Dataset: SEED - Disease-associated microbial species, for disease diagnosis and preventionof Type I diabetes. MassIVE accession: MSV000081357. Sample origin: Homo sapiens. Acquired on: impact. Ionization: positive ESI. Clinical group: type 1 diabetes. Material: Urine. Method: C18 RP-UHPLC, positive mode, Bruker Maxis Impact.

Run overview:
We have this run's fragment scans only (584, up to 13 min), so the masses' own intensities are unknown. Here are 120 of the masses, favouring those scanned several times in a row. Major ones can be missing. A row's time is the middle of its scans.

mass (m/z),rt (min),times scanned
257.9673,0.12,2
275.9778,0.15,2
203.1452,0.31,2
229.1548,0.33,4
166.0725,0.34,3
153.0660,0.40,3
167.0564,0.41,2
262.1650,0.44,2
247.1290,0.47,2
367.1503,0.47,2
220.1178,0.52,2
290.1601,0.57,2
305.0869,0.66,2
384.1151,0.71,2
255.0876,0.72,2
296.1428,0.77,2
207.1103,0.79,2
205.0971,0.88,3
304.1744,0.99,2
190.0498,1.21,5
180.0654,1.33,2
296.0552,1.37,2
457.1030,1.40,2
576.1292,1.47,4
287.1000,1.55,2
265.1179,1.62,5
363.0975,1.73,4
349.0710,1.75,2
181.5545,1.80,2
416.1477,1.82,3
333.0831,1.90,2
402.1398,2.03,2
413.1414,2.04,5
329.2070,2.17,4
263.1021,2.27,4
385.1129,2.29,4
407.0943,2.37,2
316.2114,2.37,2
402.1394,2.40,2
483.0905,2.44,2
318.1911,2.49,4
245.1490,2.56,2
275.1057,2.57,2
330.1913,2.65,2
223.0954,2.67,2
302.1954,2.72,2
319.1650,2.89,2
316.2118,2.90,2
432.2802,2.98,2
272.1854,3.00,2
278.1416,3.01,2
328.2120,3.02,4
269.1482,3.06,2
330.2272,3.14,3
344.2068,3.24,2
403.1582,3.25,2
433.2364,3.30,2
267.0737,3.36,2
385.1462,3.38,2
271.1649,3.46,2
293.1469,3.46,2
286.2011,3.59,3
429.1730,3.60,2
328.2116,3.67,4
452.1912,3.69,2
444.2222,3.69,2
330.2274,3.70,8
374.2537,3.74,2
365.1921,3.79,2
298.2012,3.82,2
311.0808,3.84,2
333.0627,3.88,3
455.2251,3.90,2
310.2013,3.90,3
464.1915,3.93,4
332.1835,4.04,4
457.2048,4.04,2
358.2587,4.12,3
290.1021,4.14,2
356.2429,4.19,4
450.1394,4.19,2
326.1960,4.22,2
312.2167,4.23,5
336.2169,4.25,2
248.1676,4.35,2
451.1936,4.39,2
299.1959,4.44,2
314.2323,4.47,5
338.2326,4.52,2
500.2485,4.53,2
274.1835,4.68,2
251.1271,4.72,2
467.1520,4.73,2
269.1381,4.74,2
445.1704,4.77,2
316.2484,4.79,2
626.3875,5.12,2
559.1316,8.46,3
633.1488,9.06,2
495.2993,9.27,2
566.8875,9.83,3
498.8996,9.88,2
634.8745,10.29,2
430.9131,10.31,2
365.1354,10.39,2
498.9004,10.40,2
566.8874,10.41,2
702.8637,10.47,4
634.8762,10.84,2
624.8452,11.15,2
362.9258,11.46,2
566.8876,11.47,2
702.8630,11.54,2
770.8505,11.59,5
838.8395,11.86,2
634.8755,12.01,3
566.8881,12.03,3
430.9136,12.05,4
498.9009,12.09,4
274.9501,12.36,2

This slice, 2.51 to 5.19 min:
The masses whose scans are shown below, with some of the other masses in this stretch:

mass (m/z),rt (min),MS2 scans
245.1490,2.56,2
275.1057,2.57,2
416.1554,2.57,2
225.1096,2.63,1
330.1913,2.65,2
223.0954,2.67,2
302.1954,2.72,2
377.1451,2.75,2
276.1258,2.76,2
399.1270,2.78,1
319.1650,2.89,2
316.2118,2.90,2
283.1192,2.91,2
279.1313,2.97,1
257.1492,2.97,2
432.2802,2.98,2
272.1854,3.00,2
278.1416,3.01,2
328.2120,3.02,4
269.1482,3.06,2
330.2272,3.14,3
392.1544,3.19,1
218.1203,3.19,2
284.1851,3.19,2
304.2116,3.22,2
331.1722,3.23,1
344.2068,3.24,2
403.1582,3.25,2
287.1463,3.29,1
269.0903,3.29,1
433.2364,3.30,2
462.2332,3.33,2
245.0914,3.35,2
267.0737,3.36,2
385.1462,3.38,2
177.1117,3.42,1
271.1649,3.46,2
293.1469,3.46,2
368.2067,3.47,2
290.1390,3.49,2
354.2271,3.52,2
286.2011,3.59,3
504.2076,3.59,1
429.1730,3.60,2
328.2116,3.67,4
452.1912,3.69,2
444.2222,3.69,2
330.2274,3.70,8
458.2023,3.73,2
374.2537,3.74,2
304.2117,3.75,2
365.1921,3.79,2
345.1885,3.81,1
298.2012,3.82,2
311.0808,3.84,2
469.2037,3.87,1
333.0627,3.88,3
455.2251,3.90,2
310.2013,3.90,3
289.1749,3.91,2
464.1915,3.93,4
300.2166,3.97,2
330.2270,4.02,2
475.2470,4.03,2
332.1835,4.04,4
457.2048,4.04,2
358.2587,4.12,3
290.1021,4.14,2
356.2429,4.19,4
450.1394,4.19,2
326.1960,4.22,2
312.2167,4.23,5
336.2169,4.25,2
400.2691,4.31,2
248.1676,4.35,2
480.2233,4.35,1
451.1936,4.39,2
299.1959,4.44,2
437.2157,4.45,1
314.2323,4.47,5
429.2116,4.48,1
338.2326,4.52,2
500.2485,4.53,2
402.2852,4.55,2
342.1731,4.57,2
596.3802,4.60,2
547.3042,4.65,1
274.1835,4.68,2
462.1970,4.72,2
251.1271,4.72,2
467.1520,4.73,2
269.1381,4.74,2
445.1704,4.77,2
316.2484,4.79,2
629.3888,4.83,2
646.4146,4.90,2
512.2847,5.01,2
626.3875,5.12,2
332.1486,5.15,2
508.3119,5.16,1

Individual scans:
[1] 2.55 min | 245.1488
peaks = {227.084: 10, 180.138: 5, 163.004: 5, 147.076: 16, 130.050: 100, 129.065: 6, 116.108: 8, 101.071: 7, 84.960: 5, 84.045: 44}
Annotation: Fragment formulas: 130.050 C5H8NO3+, 84.045 C4H6NO+. Likely hexanoylglutamine, CCCCCC(=O)NC(CCC(N)=O)C(=O)O (C11H20N2O4, [M+H]+). (p = 0.75). Class: Carboxylic acids and derivatives.
Chance of each structure for C11H20N2O4 [M+H]+: hexanoylglutamine, CCCCCC(=O)NC(CCC(N)=O)C(=O)O 75%; none of these 25%

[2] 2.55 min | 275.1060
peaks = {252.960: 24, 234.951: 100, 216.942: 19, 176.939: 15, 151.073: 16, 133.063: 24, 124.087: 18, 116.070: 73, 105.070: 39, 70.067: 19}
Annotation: Assigned ions: 116.070 C5H10NO2+, 105.070 C8H9+. Ion C11H19N2O4S+, likely [M+H]+ of C11H18N2O4S; structure open. Much of the strong signal is not assigned to this ion.

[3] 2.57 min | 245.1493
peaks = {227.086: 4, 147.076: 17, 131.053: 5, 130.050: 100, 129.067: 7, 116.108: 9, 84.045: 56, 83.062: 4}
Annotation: Assigned product ions: 130.050 C5H8NO3+, 84.045 C4H6NO+. Likely hexanoylglutamine, CCCCCC(=O)NC(CCC(N)=O)C(=O)O (C11H20N2O4, [M+H]+). (p = 0.77). Class: Carboxylic acids and derivatives.
Chance of each structure for C11H20N2O4 [M+H]+: hexanoylglutamine, CCCCCC(=O)NC(CCC(N)=O)C(=O)O 77%; none of these 23%

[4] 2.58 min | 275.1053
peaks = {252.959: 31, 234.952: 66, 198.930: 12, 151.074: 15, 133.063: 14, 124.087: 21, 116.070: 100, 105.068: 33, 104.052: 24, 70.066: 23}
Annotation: Best ion formula, uncertain: C11H19N2O4S+. A better scan would help confirm this.

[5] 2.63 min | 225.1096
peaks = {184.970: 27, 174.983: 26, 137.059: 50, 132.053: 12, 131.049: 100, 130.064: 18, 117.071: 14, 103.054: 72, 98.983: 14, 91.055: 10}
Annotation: Best ion formula, uncertain: C10H18NaO4+. The call may need more than this one scan.

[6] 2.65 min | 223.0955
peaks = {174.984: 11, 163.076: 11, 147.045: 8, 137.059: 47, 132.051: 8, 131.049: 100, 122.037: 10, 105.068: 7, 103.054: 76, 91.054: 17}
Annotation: Mass differences fit C5H8O4 to 91.054. By mass alone: 103.054 C8H7+, 91.054 C7H7+. Often a marker: 91.054 (benzyl or tropylium); isomers are possible. Formula: undetermined. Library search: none.

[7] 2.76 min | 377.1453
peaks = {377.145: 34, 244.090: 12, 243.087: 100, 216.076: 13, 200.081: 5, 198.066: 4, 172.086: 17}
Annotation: Assigned ions: 200.081 C11H10N3O+, 198.066 C11H8N3O+, 172.086 C10H10N3+. Level 3: C17H20N4O6 | [M+H]+ | Riboflavin or isomer | c1c(C)c(C)cc2c1nc1c(=O)[nH]c(=O)nc-1n2CC(O)C(O)C(O)CO. Compound class: Pteridines and derivatives.

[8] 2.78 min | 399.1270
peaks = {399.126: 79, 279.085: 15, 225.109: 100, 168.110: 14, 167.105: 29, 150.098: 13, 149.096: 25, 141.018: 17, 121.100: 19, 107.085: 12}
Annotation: Elutes with scan 7, and the two masses fit one molecule, C17H20N4O6, as [M+H]+ there and [M+Na]+ here. That would make the ion C17H20N4NaO6+.

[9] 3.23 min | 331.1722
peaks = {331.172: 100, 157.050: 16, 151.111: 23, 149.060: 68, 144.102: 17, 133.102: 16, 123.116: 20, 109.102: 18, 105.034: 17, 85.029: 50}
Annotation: By mass alone: 144.102 C7H14NO2+, 133.102 C10H13+. Formula: undetermined. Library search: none.

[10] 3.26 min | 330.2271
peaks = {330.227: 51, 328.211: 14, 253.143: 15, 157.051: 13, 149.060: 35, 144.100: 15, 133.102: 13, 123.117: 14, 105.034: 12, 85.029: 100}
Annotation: Fragments: 253.143 C14H21O4+, 149.060 C9H9O2+, 85.029 C4H5O2+. The ion is C17H32NO5+. (p = 1.00) Class: Fatty Acyls.

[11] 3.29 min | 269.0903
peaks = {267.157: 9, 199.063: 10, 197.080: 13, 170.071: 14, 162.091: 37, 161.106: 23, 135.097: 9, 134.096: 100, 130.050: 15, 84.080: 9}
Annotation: Best ion formula, uncertain: C13H14N2NaO3+. Another ion of the same compound would help confirm this. (p = 0.69)

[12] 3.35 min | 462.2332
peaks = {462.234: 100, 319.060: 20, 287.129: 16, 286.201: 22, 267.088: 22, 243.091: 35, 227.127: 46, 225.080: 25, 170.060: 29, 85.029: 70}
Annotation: Mass differences fit C6H8O6 to 286.201. Best ion formula, uncertain: C21H36NO10+. A better scan would help confirm this.

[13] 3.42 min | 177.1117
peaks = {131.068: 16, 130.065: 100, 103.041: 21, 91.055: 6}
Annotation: Best ion formula, uncertain: C8H17O4+. May be an in-source fragment. Much of the strong signal is not assigned to this ion.

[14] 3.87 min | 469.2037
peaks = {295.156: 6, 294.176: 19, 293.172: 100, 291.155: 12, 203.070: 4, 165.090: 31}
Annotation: Mass differences fit C6H8O6 to 293.172. Fragments: 293.172 C15H26NaO4+, 203.070 C12H11O3+, 165.090 C10H13O2+. Best ion formula, uncertain: C21H34NaO10+. (p = 0.66)

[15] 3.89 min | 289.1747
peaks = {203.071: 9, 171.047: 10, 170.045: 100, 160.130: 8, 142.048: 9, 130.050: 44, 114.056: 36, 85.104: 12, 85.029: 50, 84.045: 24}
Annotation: By mass alone: 130.050 C5H8NO3+, 84.045 C4H6NO+. Often a marker: 84.045 (glutamate or glutamine fragment); isomers are possible. Formula: undetermined. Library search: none.

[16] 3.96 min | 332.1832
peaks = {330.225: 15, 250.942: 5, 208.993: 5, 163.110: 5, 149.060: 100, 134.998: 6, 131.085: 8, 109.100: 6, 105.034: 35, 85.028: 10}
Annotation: Assigned ions: 149.060 C9H9O2+, 131.085 C10H11+, 105.034 C7H5O+, 85.028 C4H5O2+. Best ion formula, uncertain: C17H27NNaO4+. (p = 0.66)

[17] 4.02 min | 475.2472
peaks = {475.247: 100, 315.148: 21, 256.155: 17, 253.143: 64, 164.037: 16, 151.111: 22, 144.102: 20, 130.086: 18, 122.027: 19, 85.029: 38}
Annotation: Assigned product ions: 253.143 C14H21O4+, 85.029 C4H5O2+. Ion C22H39N2O7S+, likely [M+H]+ of C22H38N2O7S; structure open. (p = 0.76).
Chance of each structure for C22H38N2O7S [M+H]+: CCCCCC=CC(CC(=O)OC(CC(=O)[O-])C[N+](C)(C)C)SCC(NC(C)=O)C(=O)O (in silico) 12%; CCCCCC=CC(CC(=O)OC(CCC(=O)[O-])[N+](C)(C)C)SCC(NC(C)=O)C(=O)O (in silico) 4%; none of these 84%

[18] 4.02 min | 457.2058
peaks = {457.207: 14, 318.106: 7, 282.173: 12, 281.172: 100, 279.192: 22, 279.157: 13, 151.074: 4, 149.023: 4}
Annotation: Likely metal adduct ion. (p = 0.64)

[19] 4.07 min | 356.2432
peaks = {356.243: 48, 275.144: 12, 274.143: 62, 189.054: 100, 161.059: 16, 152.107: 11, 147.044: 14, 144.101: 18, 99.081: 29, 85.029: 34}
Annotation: Fragment formulas: 189.054 C11H9O3+, 99.081 C6H11O+, 85.029 C4H5O2+. Best ion formula, uncertain: C19H34NO5+. (p = 0.70)

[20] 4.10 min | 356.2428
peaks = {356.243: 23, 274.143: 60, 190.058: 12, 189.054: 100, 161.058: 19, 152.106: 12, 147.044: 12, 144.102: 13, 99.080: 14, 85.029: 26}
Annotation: Assigned product ions: 189.054 C11H9O3+, 152.106 C9H14NO+, 144.102 C7H14NO2+, 99.080 C6H11O+. Best ion formula, uncertain: C19H34NO5+. (p = 0.70)

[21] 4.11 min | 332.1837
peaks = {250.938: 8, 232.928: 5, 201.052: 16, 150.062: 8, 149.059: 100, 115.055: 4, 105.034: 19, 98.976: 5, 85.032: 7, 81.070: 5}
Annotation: Tentatively the lipid CAR 10:3 (C17H27NO4, [M+Na]+). Another ion of the same compound would help confirm this. (p = 0.52)

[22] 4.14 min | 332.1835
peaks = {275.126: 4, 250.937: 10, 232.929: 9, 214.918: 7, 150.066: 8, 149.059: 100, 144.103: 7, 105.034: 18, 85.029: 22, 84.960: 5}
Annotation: Tentatively the lipid CAR 10:3 (C17H27NO4, [M+Na]+). Another ion of the same compound would help confirm this. (p = 0.56)

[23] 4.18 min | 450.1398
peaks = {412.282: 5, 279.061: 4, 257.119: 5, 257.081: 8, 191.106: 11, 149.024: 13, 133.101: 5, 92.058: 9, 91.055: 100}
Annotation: Assigned product ions: 149.024 C8H5O3+, 91.055 C7H7+. Best ion formula, uncertain: C21H24NO10+. (p = 0.54).
Chance of each structure for C21H20O10 [M+NH4]+: O=C(OCc1ccccc1)c1ccccc1C(=O)OC1OC(C(=O)O)C(O)C(O)C1O 39%; none of these 61%

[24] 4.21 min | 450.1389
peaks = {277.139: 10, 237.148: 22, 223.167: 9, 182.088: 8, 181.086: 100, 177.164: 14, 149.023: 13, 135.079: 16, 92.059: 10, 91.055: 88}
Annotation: By mass alone: 91.055 C7H7+. Often a marker: 91.055 (benzyl or tropylium); isomers are possible. Formula: undetermined. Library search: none.

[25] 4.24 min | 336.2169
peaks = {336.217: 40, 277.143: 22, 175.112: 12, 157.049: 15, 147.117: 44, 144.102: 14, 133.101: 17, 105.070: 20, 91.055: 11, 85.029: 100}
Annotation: Mass differences fit C3H9N to 277.143. Peaks explained: 147.117 C11H15+, 85.029 C4H5O2+. Tentatively the lipid CAR 12:4 (C19H29NO4, [M+H]+). (p = 0.62)

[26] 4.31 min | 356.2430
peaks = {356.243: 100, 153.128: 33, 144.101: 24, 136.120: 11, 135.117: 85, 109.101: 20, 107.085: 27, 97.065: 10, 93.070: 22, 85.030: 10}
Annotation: Fragment formulas: 153.128 C10H17O+, 144.101 C7H14NO2+, 135.117 C10H15+, 107.085 C8H11+. Ion C19H34NO5+, likely [M+H]+ of C19H33NO5; structure open. (p = 0.70)

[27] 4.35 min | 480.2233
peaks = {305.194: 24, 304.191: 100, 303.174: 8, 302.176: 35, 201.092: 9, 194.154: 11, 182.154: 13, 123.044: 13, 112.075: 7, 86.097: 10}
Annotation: Mass differences fit C6H8O6 to 304.191. Peaks explained: 304.191 C18H26NO3+, 302.176 C18H24NO3+, 194.154 C12H20NO+, 182.154 C11H20NO+, 123.044 C7H7O2+, 86.097 C5H12N+. Ion C24H34NO9+, likely [M+H]+ of C24H33NO9; structure open. (p = 0.90)

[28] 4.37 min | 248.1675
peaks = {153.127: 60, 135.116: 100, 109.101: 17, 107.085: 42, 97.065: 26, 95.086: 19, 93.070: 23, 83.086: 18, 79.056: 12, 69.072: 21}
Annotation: The ion is C12H26NO2S+. A better scan would help confirm this. (p = 0.92)

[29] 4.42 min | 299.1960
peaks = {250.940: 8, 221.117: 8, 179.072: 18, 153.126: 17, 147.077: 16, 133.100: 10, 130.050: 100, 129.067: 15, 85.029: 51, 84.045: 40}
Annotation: Fragment formulas: 130.050 C5H8NO3+, 85.029 C4H5O2+. Ion C15H27N2O4+, likely [M+H]+ of C15H26N2O4; structure open. (p = 0.99) Class: Carboxylic acids and derivatives.

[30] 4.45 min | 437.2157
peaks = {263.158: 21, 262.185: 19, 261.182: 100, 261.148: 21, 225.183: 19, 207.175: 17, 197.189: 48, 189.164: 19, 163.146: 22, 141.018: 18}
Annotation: By mass alone: 141.018 C6H5O4+. Formula: undetermined. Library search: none.

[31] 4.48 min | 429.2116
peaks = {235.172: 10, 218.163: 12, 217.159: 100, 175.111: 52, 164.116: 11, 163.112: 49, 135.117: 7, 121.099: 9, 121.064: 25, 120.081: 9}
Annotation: Ion C21H33O9+, likely [M+H]+ of C21H32O9; structure open. A better scan would help confirm this. (p = 0.90)

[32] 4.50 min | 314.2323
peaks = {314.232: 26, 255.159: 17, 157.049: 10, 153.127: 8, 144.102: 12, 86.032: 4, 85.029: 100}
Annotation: Fragments: 255.159 C14H23O4+, 85.029 C4H5O2+. CAR 10:1, C17H31NO4, [M+H]+; acylcarnitine by its class-specific fragments.

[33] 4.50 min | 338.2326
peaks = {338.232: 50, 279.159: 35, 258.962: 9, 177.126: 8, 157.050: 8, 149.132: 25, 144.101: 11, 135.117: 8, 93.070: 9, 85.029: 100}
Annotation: Peaks explained: 279.159 C16H23O4+, 177.126 C12H17O+, 149.132 C11H17+, 144.101 C7H14NO2+, 93.070 C7H9+, 85.029 C4H5O2+. Level 3: CAR 12:3 | C19H31NO4 | [M+H]+.

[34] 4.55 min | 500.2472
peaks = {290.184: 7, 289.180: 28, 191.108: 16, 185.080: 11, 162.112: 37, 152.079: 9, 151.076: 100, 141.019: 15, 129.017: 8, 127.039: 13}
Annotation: Fragment formulas: 289.180 C18H25O3+, 162.112 C7H16NO3+, 151.076 C9H11O2+. The ion is C24H38NO10+. (p = 0.94)

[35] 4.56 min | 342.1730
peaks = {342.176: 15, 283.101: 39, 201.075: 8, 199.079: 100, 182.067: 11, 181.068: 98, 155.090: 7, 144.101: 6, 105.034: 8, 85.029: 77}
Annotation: Formula candidates: C17H28NO4S+ 0.54. The first would be C17H27NO4S as [M+H]+. Assuming C17H28NO4S+: peaks explained: 199.079 C10H15O2S+, 181.068 C10H13OS+, 105.034 C7H5O+, 85.029 C4H5O2+. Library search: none.

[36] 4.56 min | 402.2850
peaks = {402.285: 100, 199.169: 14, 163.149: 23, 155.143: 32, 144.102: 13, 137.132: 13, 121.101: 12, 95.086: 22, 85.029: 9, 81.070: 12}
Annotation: Assigned product ions: 199.169 C12H23O2+, 155.143 C10H19O+, 95.086 C7H11+. Ion C21H40NO6+, likely [M+H]+ of C21H39NO6; structure open. (p = 0.88)

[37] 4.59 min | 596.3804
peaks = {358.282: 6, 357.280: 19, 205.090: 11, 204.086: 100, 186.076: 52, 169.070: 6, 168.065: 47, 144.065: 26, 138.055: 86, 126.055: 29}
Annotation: Peaks explained: 204.086 C8H14NO5+, 138.055 C7H8NO2+. [M+H]+ of C32H53NO9; a weak lead is CC(=O)NC1C(OC2CC3C4CCC(C(C)CCC(=O)O)C4(C)CCC3C3(C)CCC(O)CC23)OC(CO)C(O)C1O or something close to it. (p = 0.52). Class: Steroids and steroid derivatives.
Chance of each structure for C32H53NO9 [M+H]+: CC(=O)NC1C(OC2CC3C4CCC(C(C)CCC(=O)O)C4(C)CCC3C3(C)CCC(O)CC23)OC(CO)C(O)C1O 11%; CC(=O)NC1C(OC2CCC3(C)C(C2)CC(O)C2C3CCC3(C)C(C(C)CCC(=O)O)CCC23)OC(CO)C(O)C1O 8%; CC(=O)NC1C(OC2CC3CC(O)CCC3(C)C3CCC4(C)C(C(C)CCC(=O)O)CCC4C23)OC(CO)C(O)C1O 5%; CC(=O)NC1C(OC2CCC3(C)C(CCC4C3CC(O)C3(C)C(C(C)CCC(=O)O)CCC43)C2)OC(CO)C(O)C1O 5%; CC(=O)NC1C(OC2CCC3(C)C(C2)C(O)CC2C4CCC(C(C)CCC(=O)O)C4(C)CCC23)OC(CO)C(O)C1O 4%; none of these 67%

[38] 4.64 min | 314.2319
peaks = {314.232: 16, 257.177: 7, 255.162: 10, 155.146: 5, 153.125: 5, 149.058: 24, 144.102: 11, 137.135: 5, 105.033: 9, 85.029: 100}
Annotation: The ion is C17H32NO4+. (p = 0.96) Class: Fatty Acyls. A better scan would help confirm this.

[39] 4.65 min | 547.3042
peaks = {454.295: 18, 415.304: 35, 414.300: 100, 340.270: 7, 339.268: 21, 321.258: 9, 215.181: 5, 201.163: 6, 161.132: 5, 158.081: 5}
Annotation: The ion is C26H47N2O8S+.

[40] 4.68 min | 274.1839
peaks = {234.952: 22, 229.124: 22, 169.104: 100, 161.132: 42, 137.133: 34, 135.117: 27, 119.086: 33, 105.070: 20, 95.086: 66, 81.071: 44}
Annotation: Fragment formulas: 169.104 C10H17S+, 161.132 C12H17+, 137.133 C10H17+, 119.086 C9H11+, 95.086 C7H11+, 81.071 C6H9+. Best ion formula, uncertain: C14H28NO2S+. (p = 0.76)

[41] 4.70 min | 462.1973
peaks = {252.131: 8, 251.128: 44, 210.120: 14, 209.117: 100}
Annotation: Peaks explained: 251.128 C14H19O4+, 209.117 C12H17O3+. Ion C20H32NO11+, likely [M+NH4]+ of C20H28O11; structure open. (p = 0.99)

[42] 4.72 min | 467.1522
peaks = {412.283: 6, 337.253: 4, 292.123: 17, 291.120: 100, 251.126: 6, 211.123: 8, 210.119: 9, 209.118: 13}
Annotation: Comes out with scan 41, and the two masses fit one molecule, C20H28O11, as [M+NH4]+ there and [M+Na]+ here. That would make the ion C20H28NaO11+.

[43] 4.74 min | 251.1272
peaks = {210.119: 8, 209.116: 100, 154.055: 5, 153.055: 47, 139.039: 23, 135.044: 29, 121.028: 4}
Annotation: Mass differences fit C2H2O to 209.116. Fragments: 209.116 C12H17O3+, 153.055 C8H9O3+. Ion C14H19O4+, likely [M+H]+ of C14H18O4; structure open. (p = 0.79)

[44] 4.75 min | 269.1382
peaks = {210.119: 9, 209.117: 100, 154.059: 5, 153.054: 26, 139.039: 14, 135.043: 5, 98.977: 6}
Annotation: Mass differences fit C2H4O2 to 209.117. Assigned product ions: 209.117 C12H17O3+, 153.054 C8H9O3+, 139.039 C7H7O3+. [M+H]+ of C14H20O5; best candidate, uncertain: CCCCCc1oc(CCC(=O)O)c(C(=O)O)c1C. (p = 0.61).
Chance of each structure for C14H20O5 [M+H]+: CCCCCc1oc(CCC(=O)O)c(C(=O)O)c1C 61%; none of these 39%

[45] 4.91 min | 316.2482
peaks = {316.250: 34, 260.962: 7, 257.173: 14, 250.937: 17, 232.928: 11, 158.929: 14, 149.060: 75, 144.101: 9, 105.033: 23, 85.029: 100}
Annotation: Assigned ions: 149.060 C9H9O2+, 144.101 C7H14NO2+, 105.033 C7H5O+, 85.029 C4H5O2+. CAR 10:0, C17H33NO4, [M+H]+; acylcarnitine by its class-specific fragments.

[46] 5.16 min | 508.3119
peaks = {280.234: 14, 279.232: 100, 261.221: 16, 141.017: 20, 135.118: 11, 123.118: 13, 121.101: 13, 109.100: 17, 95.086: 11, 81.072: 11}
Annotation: Ion C24H46NO10+, likely [M+NH4]+ of C24H42O10; structure open. (p = 0.89). Class: Fatty Acyls. A better scan would help confirm this.
Chance of each structure for C24H42O10 [M+NH4]+: 12-Hydroxy-13-O-glucuronoside-octadec-9Z-enoate, CCCCCC(O)C(CC=CCCCCCCCC(=O)O)OC1OC(C(=O)O)C(O)C(O)C1O 9%; 12-O-Glucuronoside-13-hydroxyoctadec-9Z-enoate, CCCCCC(OC1OC(C(=O)O)C(O)C(O)C1O)C(O)CC=CCCCCCCCC(=O)O 9%; 9-Hydroxy-10-O-glucuronoside-12Z-octadecenoate, CCCCCC=CCC(OC1OC(C(=O)O)C(O)C(O)C1O)C(O)CCCCCCCC(=O)O 5%; 10-Hydroxy-octadec-12Z-enoate-9-glucuronide, CCCCCC=CCC(O)C(CCCCCCCC(=O)O)OC1OC(C(=O)O)C(O)C(O)C1O 4%; none of these 73%

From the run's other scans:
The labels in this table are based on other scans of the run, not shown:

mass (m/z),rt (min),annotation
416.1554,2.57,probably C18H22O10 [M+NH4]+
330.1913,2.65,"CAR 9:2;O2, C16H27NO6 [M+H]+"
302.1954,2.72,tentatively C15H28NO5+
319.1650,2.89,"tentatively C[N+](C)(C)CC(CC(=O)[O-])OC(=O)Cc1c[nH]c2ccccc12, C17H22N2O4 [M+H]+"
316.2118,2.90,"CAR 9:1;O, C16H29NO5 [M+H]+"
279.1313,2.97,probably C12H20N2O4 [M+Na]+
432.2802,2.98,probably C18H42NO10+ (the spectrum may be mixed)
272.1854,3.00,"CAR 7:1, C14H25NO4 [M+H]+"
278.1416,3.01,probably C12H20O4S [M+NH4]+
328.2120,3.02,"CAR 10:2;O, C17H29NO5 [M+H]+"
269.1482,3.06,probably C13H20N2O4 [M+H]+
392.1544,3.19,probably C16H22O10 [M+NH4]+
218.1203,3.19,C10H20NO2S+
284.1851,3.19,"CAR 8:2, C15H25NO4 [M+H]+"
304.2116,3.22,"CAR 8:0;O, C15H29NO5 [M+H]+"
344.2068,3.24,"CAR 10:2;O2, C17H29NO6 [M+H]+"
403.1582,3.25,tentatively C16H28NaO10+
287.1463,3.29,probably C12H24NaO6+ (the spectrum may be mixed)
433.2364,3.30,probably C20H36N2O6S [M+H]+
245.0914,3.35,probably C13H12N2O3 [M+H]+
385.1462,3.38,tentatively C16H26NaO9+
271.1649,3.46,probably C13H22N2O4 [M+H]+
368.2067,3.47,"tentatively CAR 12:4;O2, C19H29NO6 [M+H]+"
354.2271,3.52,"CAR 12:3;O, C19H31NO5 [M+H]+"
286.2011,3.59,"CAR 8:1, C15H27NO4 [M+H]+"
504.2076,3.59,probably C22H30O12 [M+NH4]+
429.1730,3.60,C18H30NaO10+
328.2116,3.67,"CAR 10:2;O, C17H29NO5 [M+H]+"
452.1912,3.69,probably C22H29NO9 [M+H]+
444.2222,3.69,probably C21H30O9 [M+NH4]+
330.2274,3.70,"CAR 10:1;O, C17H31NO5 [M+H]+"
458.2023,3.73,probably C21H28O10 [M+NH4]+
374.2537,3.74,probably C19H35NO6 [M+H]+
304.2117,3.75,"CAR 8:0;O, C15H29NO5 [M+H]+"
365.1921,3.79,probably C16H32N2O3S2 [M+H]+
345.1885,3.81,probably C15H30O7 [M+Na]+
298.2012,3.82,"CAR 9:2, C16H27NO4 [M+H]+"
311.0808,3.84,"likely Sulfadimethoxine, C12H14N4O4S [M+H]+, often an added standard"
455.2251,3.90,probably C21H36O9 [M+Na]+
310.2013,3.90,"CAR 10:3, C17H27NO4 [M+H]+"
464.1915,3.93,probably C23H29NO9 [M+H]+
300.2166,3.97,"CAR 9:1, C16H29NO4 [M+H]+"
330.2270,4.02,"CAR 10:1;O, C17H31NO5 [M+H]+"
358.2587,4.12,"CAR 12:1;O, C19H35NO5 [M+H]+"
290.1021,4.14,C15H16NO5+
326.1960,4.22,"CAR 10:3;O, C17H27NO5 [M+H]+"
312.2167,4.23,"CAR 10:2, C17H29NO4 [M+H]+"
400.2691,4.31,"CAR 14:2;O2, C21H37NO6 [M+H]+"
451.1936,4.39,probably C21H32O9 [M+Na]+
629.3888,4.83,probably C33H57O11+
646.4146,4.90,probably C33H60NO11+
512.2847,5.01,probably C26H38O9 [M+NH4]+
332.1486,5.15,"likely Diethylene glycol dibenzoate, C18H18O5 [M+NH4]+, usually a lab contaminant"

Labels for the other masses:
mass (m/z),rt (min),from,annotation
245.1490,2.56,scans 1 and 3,"likely hexanoylglutamine, C11H20N2O4 [M+H]+"
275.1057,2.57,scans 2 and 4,probably C11H18N2O4S [M+H]+ (the spectrum may be mixed)
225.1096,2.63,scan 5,tentatively C10H18NaO4+
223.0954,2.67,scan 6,unknown
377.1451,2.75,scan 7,"tentatively Riboflavin or an isomer, C17H20N4O6 [M+H]+"
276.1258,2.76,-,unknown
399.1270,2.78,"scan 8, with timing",probably [M+Na]+ of the molecule that gives 377.1451 (tentatively Riboflavin or an isomer)
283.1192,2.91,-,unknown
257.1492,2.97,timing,probably [M+H]+ of the molecule that gives 279.1313 (C12H20N2O4)
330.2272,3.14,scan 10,C17H32NO5+
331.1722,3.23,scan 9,unknown
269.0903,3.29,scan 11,tentatively C13H14N2NaO3+
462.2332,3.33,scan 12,tentatively C21H36NO10+
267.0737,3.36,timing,probably [M+Na]+ of the molecule that gives 245.0914 (C13H12N2O3)
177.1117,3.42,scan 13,tentatively C8H17O4+ (the spectrum may be mixed)
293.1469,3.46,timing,probably [M+Na]+ of the molecule that gives 271.1649 (C13H22N2O4)
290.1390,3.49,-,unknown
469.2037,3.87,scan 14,tentatively C21H34NaO10+
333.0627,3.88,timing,"probably [M+Na]+ of the molecule that gives 311.0808 (likely Sulfadimethoxine), often an added standard"
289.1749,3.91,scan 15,unknown
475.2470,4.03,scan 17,probably C22H38N2O7S [M+H]+
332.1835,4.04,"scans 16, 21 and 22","tentatively CAR 10:3, C17H27NO4 [M+Na]+"
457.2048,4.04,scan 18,probably a metal adduct ion
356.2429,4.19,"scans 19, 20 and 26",probably C19H33NO5 [M+H]+
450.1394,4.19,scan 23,tentatively C21H24NO10+
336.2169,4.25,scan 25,"tentatively CAR 12:4, C19H29NO4 [M+H]+"
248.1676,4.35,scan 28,probably C12H26NO2S+
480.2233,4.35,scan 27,probably C24H33NO9 [M+H]+
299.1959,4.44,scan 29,probably C15H26N2O4 [M+H]+
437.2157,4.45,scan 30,unknown
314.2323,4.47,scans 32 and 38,"CAR 10:1, C17H31NO4 [M+H]+"
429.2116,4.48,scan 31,probably C21H32O9 [M+H]+
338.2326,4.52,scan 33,"CAR 12:3, C19H31NO4 [M+H]+"
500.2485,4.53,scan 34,C24H38NO10+
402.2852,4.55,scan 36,probably C21H39NO6 [M+H]+
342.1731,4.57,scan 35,unknown
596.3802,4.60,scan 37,"tentatively CC(=O)NC1C(OC2CC3C4CCC(C(C)CCC(=O)O)C4(C)CCC3C3(C)CCC(O)CC23)OC(CO)C(O)C1O or an isomer, C32H53NO9 [M+H]+"
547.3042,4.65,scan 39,probably C26H47N2O8S+
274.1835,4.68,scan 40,tentatively C14H28NO2S+
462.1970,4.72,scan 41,probably C20H28O11 [M+NH4]+
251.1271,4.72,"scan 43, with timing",probably [M+H-H2O]+ of the molecule that gives 269.1381 (tentatively CCCCCc1oc(CCC(=O)O)c(C(=O)O)c1C)
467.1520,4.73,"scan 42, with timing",probably [M+Na]+ of the molecule that gives 462.1970 (C20H28O11)
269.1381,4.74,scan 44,"tentatively CCCCCc1oc(CCC(=O)O)c(C(=O)O)c1C, C14H20O5 [M+H]+"
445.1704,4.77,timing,probably [M+H]+ of the molecule that gives 462.1970 (C20H28O11)
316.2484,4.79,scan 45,"CAR 10:0, C17H33NO4 [M+H]+"
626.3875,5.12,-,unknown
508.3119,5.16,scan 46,probably C24H42O10 [M+NH4]+

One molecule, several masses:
- At 2.75 min, 2 masses probably come from one molecule, tentatively Riboflavin or an isomer (C17H20N4O6): 377.1451 [M+H]+ and 399.1270 [M+Na]+.
- At 2.97 min, 2 masses probably come from one molecule, C12H20N2O4: 279.1313 [M+Na]+ and 257.1492 [M+H]+.
- At 3.35 min, 2 masses probably come from one molecule, C13H12N2O3: 245.0914 [M+H]+ and 267.0737 [M+Na]+.
- At 3.46 min, 2 masses probably come from one molecule, C13H22N2O4: 271.1649 [M+H]+ and 293.1469 [M+Na]+.
- At 3.84 min, 2 masses probably come from one molecule, likely Sulfadimethoxine (C12H14N4O4S), often an added standard: 311.0808 [M+H]+ and 333.0627 [M+Na]+.
- At 4.72 min, 3 masses probably come from one molecule, C20H28O11: 462.1970 [M+NH4]+, 445.1704 [M+H]+ and 467.1520 [M+Na]+.
- At 4.74 min, 2 masses probably come from one molecule, tentatively CCCCCc1oc(CCC(=O)O)c(C(=O)O)c1C (C14H20O5): 269.1381 [M+H]+ and 251.1271 [M+H-H2O]+.